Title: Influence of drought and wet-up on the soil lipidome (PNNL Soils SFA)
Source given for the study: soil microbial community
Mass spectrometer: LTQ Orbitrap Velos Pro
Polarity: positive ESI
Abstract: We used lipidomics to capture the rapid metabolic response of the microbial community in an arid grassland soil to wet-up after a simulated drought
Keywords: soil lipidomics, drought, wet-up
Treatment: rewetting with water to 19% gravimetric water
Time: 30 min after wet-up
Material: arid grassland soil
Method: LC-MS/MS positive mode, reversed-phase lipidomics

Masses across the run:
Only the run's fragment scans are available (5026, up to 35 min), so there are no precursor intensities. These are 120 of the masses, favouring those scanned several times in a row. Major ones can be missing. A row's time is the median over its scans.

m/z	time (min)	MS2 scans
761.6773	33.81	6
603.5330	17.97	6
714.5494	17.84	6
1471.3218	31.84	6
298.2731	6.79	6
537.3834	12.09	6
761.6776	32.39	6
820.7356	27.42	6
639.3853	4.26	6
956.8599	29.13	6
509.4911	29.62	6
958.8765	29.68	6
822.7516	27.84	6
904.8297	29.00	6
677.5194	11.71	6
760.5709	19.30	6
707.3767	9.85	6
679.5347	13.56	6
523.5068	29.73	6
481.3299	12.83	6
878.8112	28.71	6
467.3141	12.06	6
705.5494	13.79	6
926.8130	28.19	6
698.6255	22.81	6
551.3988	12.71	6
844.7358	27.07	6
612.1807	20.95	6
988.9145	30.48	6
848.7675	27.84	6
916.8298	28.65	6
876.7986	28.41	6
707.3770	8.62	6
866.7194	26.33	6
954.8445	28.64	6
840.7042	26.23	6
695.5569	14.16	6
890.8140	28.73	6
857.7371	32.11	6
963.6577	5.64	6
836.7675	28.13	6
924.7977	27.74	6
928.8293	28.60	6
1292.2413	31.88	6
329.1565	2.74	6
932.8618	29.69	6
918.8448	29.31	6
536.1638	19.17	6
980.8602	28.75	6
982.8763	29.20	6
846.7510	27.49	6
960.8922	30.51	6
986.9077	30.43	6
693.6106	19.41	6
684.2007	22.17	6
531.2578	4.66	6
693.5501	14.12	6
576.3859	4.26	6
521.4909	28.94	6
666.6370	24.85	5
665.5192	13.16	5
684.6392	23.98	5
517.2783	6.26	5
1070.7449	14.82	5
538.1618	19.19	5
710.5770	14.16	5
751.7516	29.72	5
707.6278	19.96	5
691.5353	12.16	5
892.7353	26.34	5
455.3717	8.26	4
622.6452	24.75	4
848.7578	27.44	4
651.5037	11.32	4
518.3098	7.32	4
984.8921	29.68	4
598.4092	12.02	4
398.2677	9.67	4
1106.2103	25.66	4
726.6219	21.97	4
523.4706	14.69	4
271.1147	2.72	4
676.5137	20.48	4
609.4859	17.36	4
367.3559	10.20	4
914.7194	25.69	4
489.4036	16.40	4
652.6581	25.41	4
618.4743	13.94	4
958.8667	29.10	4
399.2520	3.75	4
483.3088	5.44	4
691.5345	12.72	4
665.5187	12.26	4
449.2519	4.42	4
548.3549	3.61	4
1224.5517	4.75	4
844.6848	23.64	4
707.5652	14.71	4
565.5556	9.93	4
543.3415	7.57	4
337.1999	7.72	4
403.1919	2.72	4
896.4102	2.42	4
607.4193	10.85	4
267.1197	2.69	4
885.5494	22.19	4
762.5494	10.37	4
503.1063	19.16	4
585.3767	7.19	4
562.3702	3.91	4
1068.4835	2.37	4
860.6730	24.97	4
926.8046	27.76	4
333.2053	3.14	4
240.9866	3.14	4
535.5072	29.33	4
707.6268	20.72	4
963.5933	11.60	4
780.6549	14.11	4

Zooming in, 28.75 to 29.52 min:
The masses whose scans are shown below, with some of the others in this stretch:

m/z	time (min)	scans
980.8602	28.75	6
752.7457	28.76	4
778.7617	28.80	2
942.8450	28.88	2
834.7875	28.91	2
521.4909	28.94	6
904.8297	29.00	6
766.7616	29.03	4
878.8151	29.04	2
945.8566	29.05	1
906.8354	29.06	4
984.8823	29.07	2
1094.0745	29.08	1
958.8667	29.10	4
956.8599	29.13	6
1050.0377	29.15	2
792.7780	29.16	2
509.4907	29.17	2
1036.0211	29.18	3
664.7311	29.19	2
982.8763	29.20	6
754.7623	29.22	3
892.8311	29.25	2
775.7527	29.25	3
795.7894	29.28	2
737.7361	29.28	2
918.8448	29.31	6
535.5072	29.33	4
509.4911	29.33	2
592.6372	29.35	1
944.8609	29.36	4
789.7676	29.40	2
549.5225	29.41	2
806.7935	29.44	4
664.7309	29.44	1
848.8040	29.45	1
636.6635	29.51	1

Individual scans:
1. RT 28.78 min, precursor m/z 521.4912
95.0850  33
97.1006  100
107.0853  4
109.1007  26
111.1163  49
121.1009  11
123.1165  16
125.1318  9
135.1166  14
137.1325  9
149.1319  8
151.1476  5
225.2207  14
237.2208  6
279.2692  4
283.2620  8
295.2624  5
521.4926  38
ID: Formula candidates: C34H65O3+ 0.88. Assuming C34H65O3+: assigned product ions: 295.2624 C19H35O2+, 283.2620 C18H35O2+, 237.2208 C16H29O+, 225.2207 C15H29O+, 151.1476 C11H19+, 149.1319 C11H17+, 137.1325 C10H17+, 135.1166 C10H15+, 125.1318 C9H17+, 123.1165 C9H15+, 121.1009 C9H13+, 111.1163 C8H15+, 109.1007 C8H13+, 107.0853 C8H11+, 97.1006 C7H13+, 95.0850 C7H11+. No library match.

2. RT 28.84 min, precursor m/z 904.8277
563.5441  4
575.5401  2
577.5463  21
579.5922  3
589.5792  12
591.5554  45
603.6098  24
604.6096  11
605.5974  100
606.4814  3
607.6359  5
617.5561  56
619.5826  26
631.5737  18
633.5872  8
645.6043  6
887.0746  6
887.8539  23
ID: Ion formula probably C57H110NO6+.

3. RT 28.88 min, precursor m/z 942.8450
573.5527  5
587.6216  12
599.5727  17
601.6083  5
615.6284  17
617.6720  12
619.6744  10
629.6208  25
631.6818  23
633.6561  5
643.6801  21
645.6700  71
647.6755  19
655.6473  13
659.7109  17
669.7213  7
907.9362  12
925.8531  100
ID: Ion formula probably C60H112NO6+.

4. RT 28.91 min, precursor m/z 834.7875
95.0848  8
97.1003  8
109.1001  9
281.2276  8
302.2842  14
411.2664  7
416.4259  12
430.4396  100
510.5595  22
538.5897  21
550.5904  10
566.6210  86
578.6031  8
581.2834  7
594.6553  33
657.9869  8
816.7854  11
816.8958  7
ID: Tentatively the lipid Cer 53:2;O4 (C53H103NO5, [M+H]+).
Annotated peaks: m/z 594.6553 C40H84NO+; m/z 566.6210 C38H80NO+; m/z 550.5904 C37H76NO+; m/z 538.5897 C36H76NO+; m/z 510.5595 C34H72NO+; m/z 430.4396 C30H56N+; m/z 416.4259 C29H54N+; m/z 302.2842 C21H36N+; m/z 109.1001 C8H13+; m/z 97.1003 C7H13+; m/z 95.0848 C7H11+

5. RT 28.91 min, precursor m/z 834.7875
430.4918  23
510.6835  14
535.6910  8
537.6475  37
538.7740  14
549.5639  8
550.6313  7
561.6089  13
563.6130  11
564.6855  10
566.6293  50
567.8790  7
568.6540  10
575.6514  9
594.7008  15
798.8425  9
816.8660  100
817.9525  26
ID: Ion formula probably C53H104NO5+.

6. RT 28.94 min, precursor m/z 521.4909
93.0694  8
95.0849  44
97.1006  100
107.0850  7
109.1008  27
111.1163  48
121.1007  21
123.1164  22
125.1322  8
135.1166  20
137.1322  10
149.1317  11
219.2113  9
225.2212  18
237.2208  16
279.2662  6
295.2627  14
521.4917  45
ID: Formula candidates: C34H65O3+ 0.88. Assuming C34H65O3+: fragments: 295.2627 C19H35O2+, 279.2662 C19H35O+, 237.2208 C16H29O+, 225.2212 C15H29O+, 149.1317 C11H17+, 137.1322 C10H17+, 135.1166 C10H15+, 125.1322 C9H17+, 123.1164 C9H15+, 121.1007 C9H13+, 111.1163 C8H15+, 109.1008 C8H13+, 107.0850 C8H11+, 97.1006 C7H13+, 95.0849 C7H11+, 93.0694 C7H9+. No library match.

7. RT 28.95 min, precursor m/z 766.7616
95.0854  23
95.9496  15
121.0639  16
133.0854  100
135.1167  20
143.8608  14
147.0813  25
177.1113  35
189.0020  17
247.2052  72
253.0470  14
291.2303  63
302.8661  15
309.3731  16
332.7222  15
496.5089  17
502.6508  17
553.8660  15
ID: Tentatively the lipid Cer 49:0;O3 (C49H99NO4, [M+H]+). A better scan would help confirm this.
Annotated peaks: m/z 496.5089 C32H66NO2+; m/z 291.2303 C19H31O2+; m/z 247.2052 C17H27O+; m/z 135.1167 C10H15+; m/z 121.0639 C8H9O+; m/z 95.0854 C7H11+

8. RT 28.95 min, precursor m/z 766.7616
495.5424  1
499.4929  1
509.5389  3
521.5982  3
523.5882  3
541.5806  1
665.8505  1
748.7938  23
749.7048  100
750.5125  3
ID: Ion formula probably C49H100NO4+. A better scan would help confirm this. Some main peaks are unassigned, so the spectrum may be mixed.

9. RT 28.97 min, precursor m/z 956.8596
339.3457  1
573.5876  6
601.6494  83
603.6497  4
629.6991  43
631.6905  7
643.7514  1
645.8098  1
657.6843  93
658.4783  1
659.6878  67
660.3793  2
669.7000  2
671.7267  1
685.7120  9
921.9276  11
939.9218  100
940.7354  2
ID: Ion formula probably C61H114NO6+.

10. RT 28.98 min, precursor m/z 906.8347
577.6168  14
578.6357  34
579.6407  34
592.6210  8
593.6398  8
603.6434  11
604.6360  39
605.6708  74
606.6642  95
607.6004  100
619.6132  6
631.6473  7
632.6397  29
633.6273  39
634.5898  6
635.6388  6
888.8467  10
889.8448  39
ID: Composition C57H110NO6+; not identified further. Likely class: Glycerolipids. The selected precursor is its M+2 isotope peak.

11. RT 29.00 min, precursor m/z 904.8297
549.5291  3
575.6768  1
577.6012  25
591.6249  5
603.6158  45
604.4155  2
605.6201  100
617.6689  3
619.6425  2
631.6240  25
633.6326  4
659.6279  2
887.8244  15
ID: Ion formula probably C57H110NO6+.
Annotated peaks: m/z 887.8244 C57H109NO5+•; m/z 605.6201 C41H81O2+

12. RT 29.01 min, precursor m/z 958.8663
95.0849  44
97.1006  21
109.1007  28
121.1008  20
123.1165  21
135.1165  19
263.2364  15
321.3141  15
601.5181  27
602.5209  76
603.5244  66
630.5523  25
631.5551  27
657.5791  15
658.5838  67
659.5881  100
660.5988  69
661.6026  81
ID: Ion formula probably C61H114NO6+. The selected precursor is its M+2 isotope peak.

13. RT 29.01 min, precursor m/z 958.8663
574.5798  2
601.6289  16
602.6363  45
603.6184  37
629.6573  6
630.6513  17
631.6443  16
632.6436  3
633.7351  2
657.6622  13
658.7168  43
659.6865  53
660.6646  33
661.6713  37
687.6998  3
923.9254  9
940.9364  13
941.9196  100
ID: Ion formula probably C61H114NO6+. The selected precursor is its M+2 isotope peak.

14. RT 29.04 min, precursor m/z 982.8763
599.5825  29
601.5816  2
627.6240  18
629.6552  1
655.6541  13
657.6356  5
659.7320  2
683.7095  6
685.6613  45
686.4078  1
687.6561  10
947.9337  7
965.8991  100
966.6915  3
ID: Ion formula probably C63H116NO6+. A better scan would help confirm this.

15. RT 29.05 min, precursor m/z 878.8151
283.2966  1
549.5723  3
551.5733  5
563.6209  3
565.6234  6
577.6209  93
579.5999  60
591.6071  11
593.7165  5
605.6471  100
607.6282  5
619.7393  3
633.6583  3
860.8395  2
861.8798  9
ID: Ion formula probably C55H108NO6+. A better scan would help confirm this.

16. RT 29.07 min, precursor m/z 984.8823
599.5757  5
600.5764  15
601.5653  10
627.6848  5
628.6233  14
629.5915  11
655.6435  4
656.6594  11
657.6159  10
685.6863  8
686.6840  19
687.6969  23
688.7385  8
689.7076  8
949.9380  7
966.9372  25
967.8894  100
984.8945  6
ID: Ion formula probably C63H116NO6+. The selected precursor is its M+2 isotope peak.

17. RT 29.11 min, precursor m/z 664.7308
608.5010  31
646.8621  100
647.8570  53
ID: Likely inorganic or metal-containing ion.

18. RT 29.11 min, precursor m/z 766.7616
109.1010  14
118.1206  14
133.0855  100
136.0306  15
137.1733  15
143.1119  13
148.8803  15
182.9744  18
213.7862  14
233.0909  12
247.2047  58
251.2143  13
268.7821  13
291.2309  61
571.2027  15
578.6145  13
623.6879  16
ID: Ion formula probably C49H100NO4+.
Annotated peaks: m/z 291.2309 C19H31O2+; m/z 247.2047 C17H27O+; m/z 109.1010 C8H13+

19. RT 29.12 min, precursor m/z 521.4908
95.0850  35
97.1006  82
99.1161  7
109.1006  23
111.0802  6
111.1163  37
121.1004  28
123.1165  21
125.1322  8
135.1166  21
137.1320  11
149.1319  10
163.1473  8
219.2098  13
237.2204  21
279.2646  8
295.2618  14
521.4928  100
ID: Formula candidates: C34H65O3+ 0.86. Assuming C34H65O3+: fragment formulas: 295.2618 C19H35O2+, 237.2204 C16H29O+, 219.2098 C16H27+, 163.1473 C12H19+, 149.1319 C11H17+, 137.1320 C10H17+, 135.1166 C10H15+, 125.1322 C9H17+, 123.1165 C9H15+, 121.1004 C9H13+, 111.1163 C8H15+, 111.0802 C7H11O+, 109.1006 C8H13+, 99.1161 C7H15+, 97.1006 C7H13+, 95.0850 C7H11+. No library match.

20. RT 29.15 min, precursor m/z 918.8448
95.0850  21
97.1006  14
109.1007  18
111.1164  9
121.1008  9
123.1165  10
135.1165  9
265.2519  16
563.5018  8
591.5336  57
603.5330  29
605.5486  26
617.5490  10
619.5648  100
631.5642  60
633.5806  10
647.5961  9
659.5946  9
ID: Level 3: TG 55:2 | C58H108O6 | [M+NH4]+.
Annotated peaks: m/z 659.5946 C43H79O4+; m/z 647.5961 C42H79O4+; m/z 633.5806 C41H77O4+; m/z 631.5642 C41H75O4+; m/z 619.5648 C40H75O4+; m/z 617.5490 C40H73O4+; m/z 605.5486 C39H73O4+; m/z 603.5330 C39H71O4+; m/z 591.5336 C38H71O4+; m/z 563.5018 C36H67O4+; m/z 265.2519 C18H33O+; m/z 135.1165 C10H15+; m/z 123.1165 C9H15+; m/z 121.1008 C9H13+; m/z 111.1164 C8H15+; m/z 109.1007 C8H13+; m/z 97.1006 C7H13+; m/z 95.0850 C7H11+

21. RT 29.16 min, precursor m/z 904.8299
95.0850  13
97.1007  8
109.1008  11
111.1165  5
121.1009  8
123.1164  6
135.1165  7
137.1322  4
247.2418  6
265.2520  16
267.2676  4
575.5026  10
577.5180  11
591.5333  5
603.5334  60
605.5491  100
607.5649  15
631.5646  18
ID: triacylglycerol; TG 54:2; C57H106O6; [M+NH4]+. Only the total of carbons and double bonds is known.
Annotated peaks: m/z 631.5646 C41H75O4+; m/z 607.5649 C39H75O4+; m/z 605.5491 C39H73O4+; m/z 603.5334 C39H71O4+; m/z 591.5333 C38H71O4+; m/z 577.5180 C37H69O4+; m/z 575.5026 C37H67O4+; m/z 267.2676 C18H35O+; m/z 265.2520 C18H33O+; m/z 247.2418 C18H31+; m/z 137.1322 C10H17+; m/z 135.1165 C10H15+; m/z 123.1164 C9H15+; m/z 121.1009 C9H13+; m/z 111.1165 C8H15+; m/z 109.1008 C8H13+; m/z 97.1007 C7H13+; m/z 95.0850 C7H11+

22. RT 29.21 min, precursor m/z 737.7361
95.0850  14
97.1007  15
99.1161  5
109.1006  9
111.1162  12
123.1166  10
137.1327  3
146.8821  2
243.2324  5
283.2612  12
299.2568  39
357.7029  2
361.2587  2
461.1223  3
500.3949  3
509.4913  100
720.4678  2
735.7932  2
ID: Composition C48H97O4+; not identified further. Likely class: Glycerolipids.
Annotated peaks: m/z 509.4913 C33H65O3+; m/z 299.2568 C18H35O3+; m/z 283.2612 C18H35O2+; m/z 243.2324 C15H31O2+; m/z 123.1166 C9H15+; m/z 111.1162 C8H15+; m/z 109.1006 C8H13+; m/z 99.1161 C7H15+; m/z 97.1007 C7H13+; m/z 95.0850 C7H11+

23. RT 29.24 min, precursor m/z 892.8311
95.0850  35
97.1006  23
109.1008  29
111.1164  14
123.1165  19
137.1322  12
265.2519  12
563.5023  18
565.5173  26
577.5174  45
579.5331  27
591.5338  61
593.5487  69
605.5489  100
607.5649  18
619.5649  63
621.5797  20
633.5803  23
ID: triacylglycerol; TG 53:1; C56H106O6; [M+NH4]+. Sum composition; the individual chains are not resolved.
Annotated peaks: m/z 633.5803 C41H77O4+; m/z 621.5797 C40H77O4+; m/z 619.5649 C40H75O4+; m/z 607.5649 C39H75O4+; m/z 605.5489 C39H73O4+; m/z 593.5487 C38H73O4+; m/z 591.5338 C38H71O4+; m/z 579.5331 C37H71O4+; m/z 577.5174 C37H69O4+; m/z 565.5173 C36H69O4+; m/z 563.5023 C36H67O4+; m/z 265.2519 C18H33O+; m/z 137.1322 C10H17+; m/z 123.1165 C9H15+; m/z 111.1164 C8H15+; m/z 109.1008 C8H13+; m/z 97.1006 C7H13+; m/z 95.0850 C7H11+

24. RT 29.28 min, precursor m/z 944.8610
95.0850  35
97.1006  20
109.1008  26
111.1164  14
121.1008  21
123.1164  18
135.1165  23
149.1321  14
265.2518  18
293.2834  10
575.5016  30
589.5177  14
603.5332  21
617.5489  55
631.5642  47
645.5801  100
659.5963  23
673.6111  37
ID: Lipid: TG 57:3 (C60H110O6, [M+NH4]+). Only the total of carbons and double bonds is known.
Annotated peaks: m/z 673.6111 C44H81O4+; m/z 659.5963 C43H79O4+; m/z 645.5801 C42H77O4+; m/z 631.5642 C41H75O4+; m/z 617.5489 C40H73O4+; m/z 603.5332 C39H71O4+; m/z 589.5177 C38H69O4+; m/z 575.5016 C37H67O4+; m/z 293.2834 C20H37O+; m/z 265.2518 C18H33O+; m/z 149.1321 C11H17+; m/z 135.1165 C10H15+; m/z 123.1164 C9H15+; m/z 121.1008 C9H13+; m/z 111.1164 C8H15+; m/z 109.1008 C8H13+; m/z 97.1006 C7H13+; m/z 95.0850 C7H11+

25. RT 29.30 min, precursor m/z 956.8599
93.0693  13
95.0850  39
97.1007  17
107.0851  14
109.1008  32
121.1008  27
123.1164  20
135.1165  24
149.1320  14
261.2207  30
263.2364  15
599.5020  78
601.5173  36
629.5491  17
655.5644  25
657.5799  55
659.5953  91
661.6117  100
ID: Lipid: TG 58:4 (C61H110O6, [M+NH4]+). Only the total of carbons and double bonds is known.
Annotated peaks: m/z 661.6117 C43H81O4+; m/z 659.5953 C43H79O4+; m/z 657.5799 C43H77O4+; m/z 655.5644 C43H75O4+; m/z 629.5491 C41H73O4+; m/z 601.5173 C39H69O4+; m/z 599.5020 C39H67O4+; m/z 263.2364 C18H31O+; m/z 261.2207 C18H29O+; m/z 149.1320 C11H17+; m/z 135.1165 C10H15+; m/z 123.1164 C9H15+; m/z 121.1008 C9H13+; m/z 109.1008 C8H13+; m/z 107.0851 C8H11+; m/z 97.1007 C7H13+; m/z 95.0850 C7H11+; m/z 93.0693 C7H9+

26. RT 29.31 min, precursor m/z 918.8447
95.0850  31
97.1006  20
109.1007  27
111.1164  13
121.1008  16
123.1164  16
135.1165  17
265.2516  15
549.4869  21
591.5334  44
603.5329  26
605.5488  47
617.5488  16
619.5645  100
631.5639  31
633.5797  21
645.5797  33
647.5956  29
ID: Lipid: TG 55:2 (C58H108O6, [M+NH4]+). Sum composition; the individual chains are not resolved.
Annotated peaks: m/z 647.5956 C42H79O4+; m/z 645.5797 C42H77O4+; m/z 633.5797 C41H77O4+; m/z 631.5639 C41H75O4+; m/z 619.5645 C40H75O4+; m/z 617.5488 C40H73O4+; m/z 605.5488 C39H73O4+; m/z 603.5329 C39H71O4+; m/z 591.5334 C38H71O4+; m/z 549.4869 C35H65O4+; m/z 265.2516 C18H33O+; m/z 135.1165 C10H15+; m/z 123.1164 C9H15+; m/z 121.1008 C9H13+; m/z 111.1164 C8H15+; m/z 109.1007 C8H13+; m/z 97.1006 C7H13+; m/z 95.0850 C7H11+

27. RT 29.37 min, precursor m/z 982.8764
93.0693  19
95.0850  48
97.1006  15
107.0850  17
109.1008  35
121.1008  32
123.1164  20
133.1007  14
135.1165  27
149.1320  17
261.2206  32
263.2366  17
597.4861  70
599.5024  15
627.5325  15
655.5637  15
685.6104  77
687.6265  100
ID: Level 3: TG 60:5 | C63H112O6 | [M+NH4]+.
Annotated peaks: m/z 687.6265 C45H83O4+; m/z 685.6104 C45H81O4+; m/z 655.5637 C43H75O4+; m/z 627.5325 C41H71O4+; m/z 599.5024 C39H67O4+; m/z 597.4861 C39H65O4+; m/z 263.2366 C18H31O+; m/z 261.2206 C18H29O+; m/z 149.1320 C11H17+; m/z 135.1165 C10H15+; m/z 133.1007 C10H13+; m/z 123.1164 C9H15+; m/z 121.1008 C9H13+; m/z 109.1008 C8H13+; m/z 107.0850 C8H11+; m/z 97.1006 C7H13+; m/z 95.0850 C7H11+; m/z 93.0693 C7H9+

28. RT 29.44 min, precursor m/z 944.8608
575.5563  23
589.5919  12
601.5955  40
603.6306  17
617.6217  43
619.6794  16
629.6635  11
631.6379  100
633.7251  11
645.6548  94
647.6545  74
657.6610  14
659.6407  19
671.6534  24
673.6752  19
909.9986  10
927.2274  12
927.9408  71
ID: Composition C60H114NO6+; not identified further. Likely class: Glycerolipids.
Annotated peaks: m/z 671.6534 C42H87O5+; m/z 645.6548 C44H85O2+; m/z 633.7251 C45H93+; m/z 631.6379 C43H83O2+; m/z 617.6217 C42H81O2+; m/z 589.5919 C40H77O2+

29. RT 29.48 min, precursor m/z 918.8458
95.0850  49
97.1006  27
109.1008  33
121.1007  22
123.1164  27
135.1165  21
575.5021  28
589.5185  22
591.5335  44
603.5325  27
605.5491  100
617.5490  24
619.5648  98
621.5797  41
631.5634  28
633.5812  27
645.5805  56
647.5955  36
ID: [M+NH4]+ of TG 55:2, C58H108O6 (rule-based lipid annotation). Sum composition; the individual chains are not resolved.
Annotated peaks: m/z 647.5955 C42H79O4+; m/z 645.5805 C42H77O4+; m/z 633.5812 C41H77O4+; m/z 631.5634 C41H75O4+; m/z 621.5797 C40H77O4+; m/z 619.5648 C40H75O4+; m/z 617.5490 C40H73O4+; m/z 605.5491 C39H73O4+; m/z 603.5325 C39H71O4+; m/z 591.5335 C38H71O4+; m/z 589.5185 C38H69O4+; m/z 575.5021 C37H67O4+; m/z 135.1165 C10H15+; m/z 123.1164 C9H15+; m/z 121.1007 C9H13+; m/z 109.1008 C8H13+; m/z 97.1006 C7H13+; m/z 95.0850 C7H11+

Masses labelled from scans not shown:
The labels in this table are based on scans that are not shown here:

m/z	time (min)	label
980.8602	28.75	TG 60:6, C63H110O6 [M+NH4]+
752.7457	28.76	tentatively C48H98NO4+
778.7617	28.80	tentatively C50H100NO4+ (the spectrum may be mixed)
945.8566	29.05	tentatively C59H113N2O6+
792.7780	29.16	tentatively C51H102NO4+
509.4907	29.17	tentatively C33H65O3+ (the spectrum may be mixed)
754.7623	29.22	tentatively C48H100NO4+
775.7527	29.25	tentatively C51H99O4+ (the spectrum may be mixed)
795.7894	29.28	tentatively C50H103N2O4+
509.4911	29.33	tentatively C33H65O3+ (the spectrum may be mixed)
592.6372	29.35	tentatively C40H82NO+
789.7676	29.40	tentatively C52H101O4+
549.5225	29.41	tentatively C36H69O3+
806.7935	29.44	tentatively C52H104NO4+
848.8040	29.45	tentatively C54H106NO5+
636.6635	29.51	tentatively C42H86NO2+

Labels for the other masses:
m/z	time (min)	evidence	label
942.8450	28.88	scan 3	tentatively C60H112NO6+
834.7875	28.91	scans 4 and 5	tentatively Cer 53:2;O4, C53H103NO5 [M+H]+
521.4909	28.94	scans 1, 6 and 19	unlabelled
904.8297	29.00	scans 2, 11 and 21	TG 54:2, C57H106O6 [M+NH4]+
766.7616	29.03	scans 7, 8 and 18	tentatively Cer 49:0;O3, C49H99NO4 [M+H]+
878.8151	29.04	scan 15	tentatively C55H108NO6+
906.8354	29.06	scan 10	perhaps an isotope peak of C57H110NO6+
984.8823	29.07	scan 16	perhaps an isotope peak of C63H116NO6+
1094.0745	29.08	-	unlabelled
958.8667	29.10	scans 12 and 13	perhaps an isotope peak of C61H114NO6+
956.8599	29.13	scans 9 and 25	TG 58:4, C61H110O6 [M+NH4]+
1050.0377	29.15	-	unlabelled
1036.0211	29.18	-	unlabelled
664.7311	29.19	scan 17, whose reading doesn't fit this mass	unlabelled
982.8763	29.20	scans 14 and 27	TG 60:5, C63H112O6 [M+NH4]+
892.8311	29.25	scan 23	TG 53:1, C56H106O6 [M+NH4]+
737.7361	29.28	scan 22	C48H97O4+
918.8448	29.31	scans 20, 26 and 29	TG 55:2, C58H108O6 [M+NH4]+
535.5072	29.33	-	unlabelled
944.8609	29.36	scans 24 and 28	TG 57:3, C60H110O6 [M+NH4]+
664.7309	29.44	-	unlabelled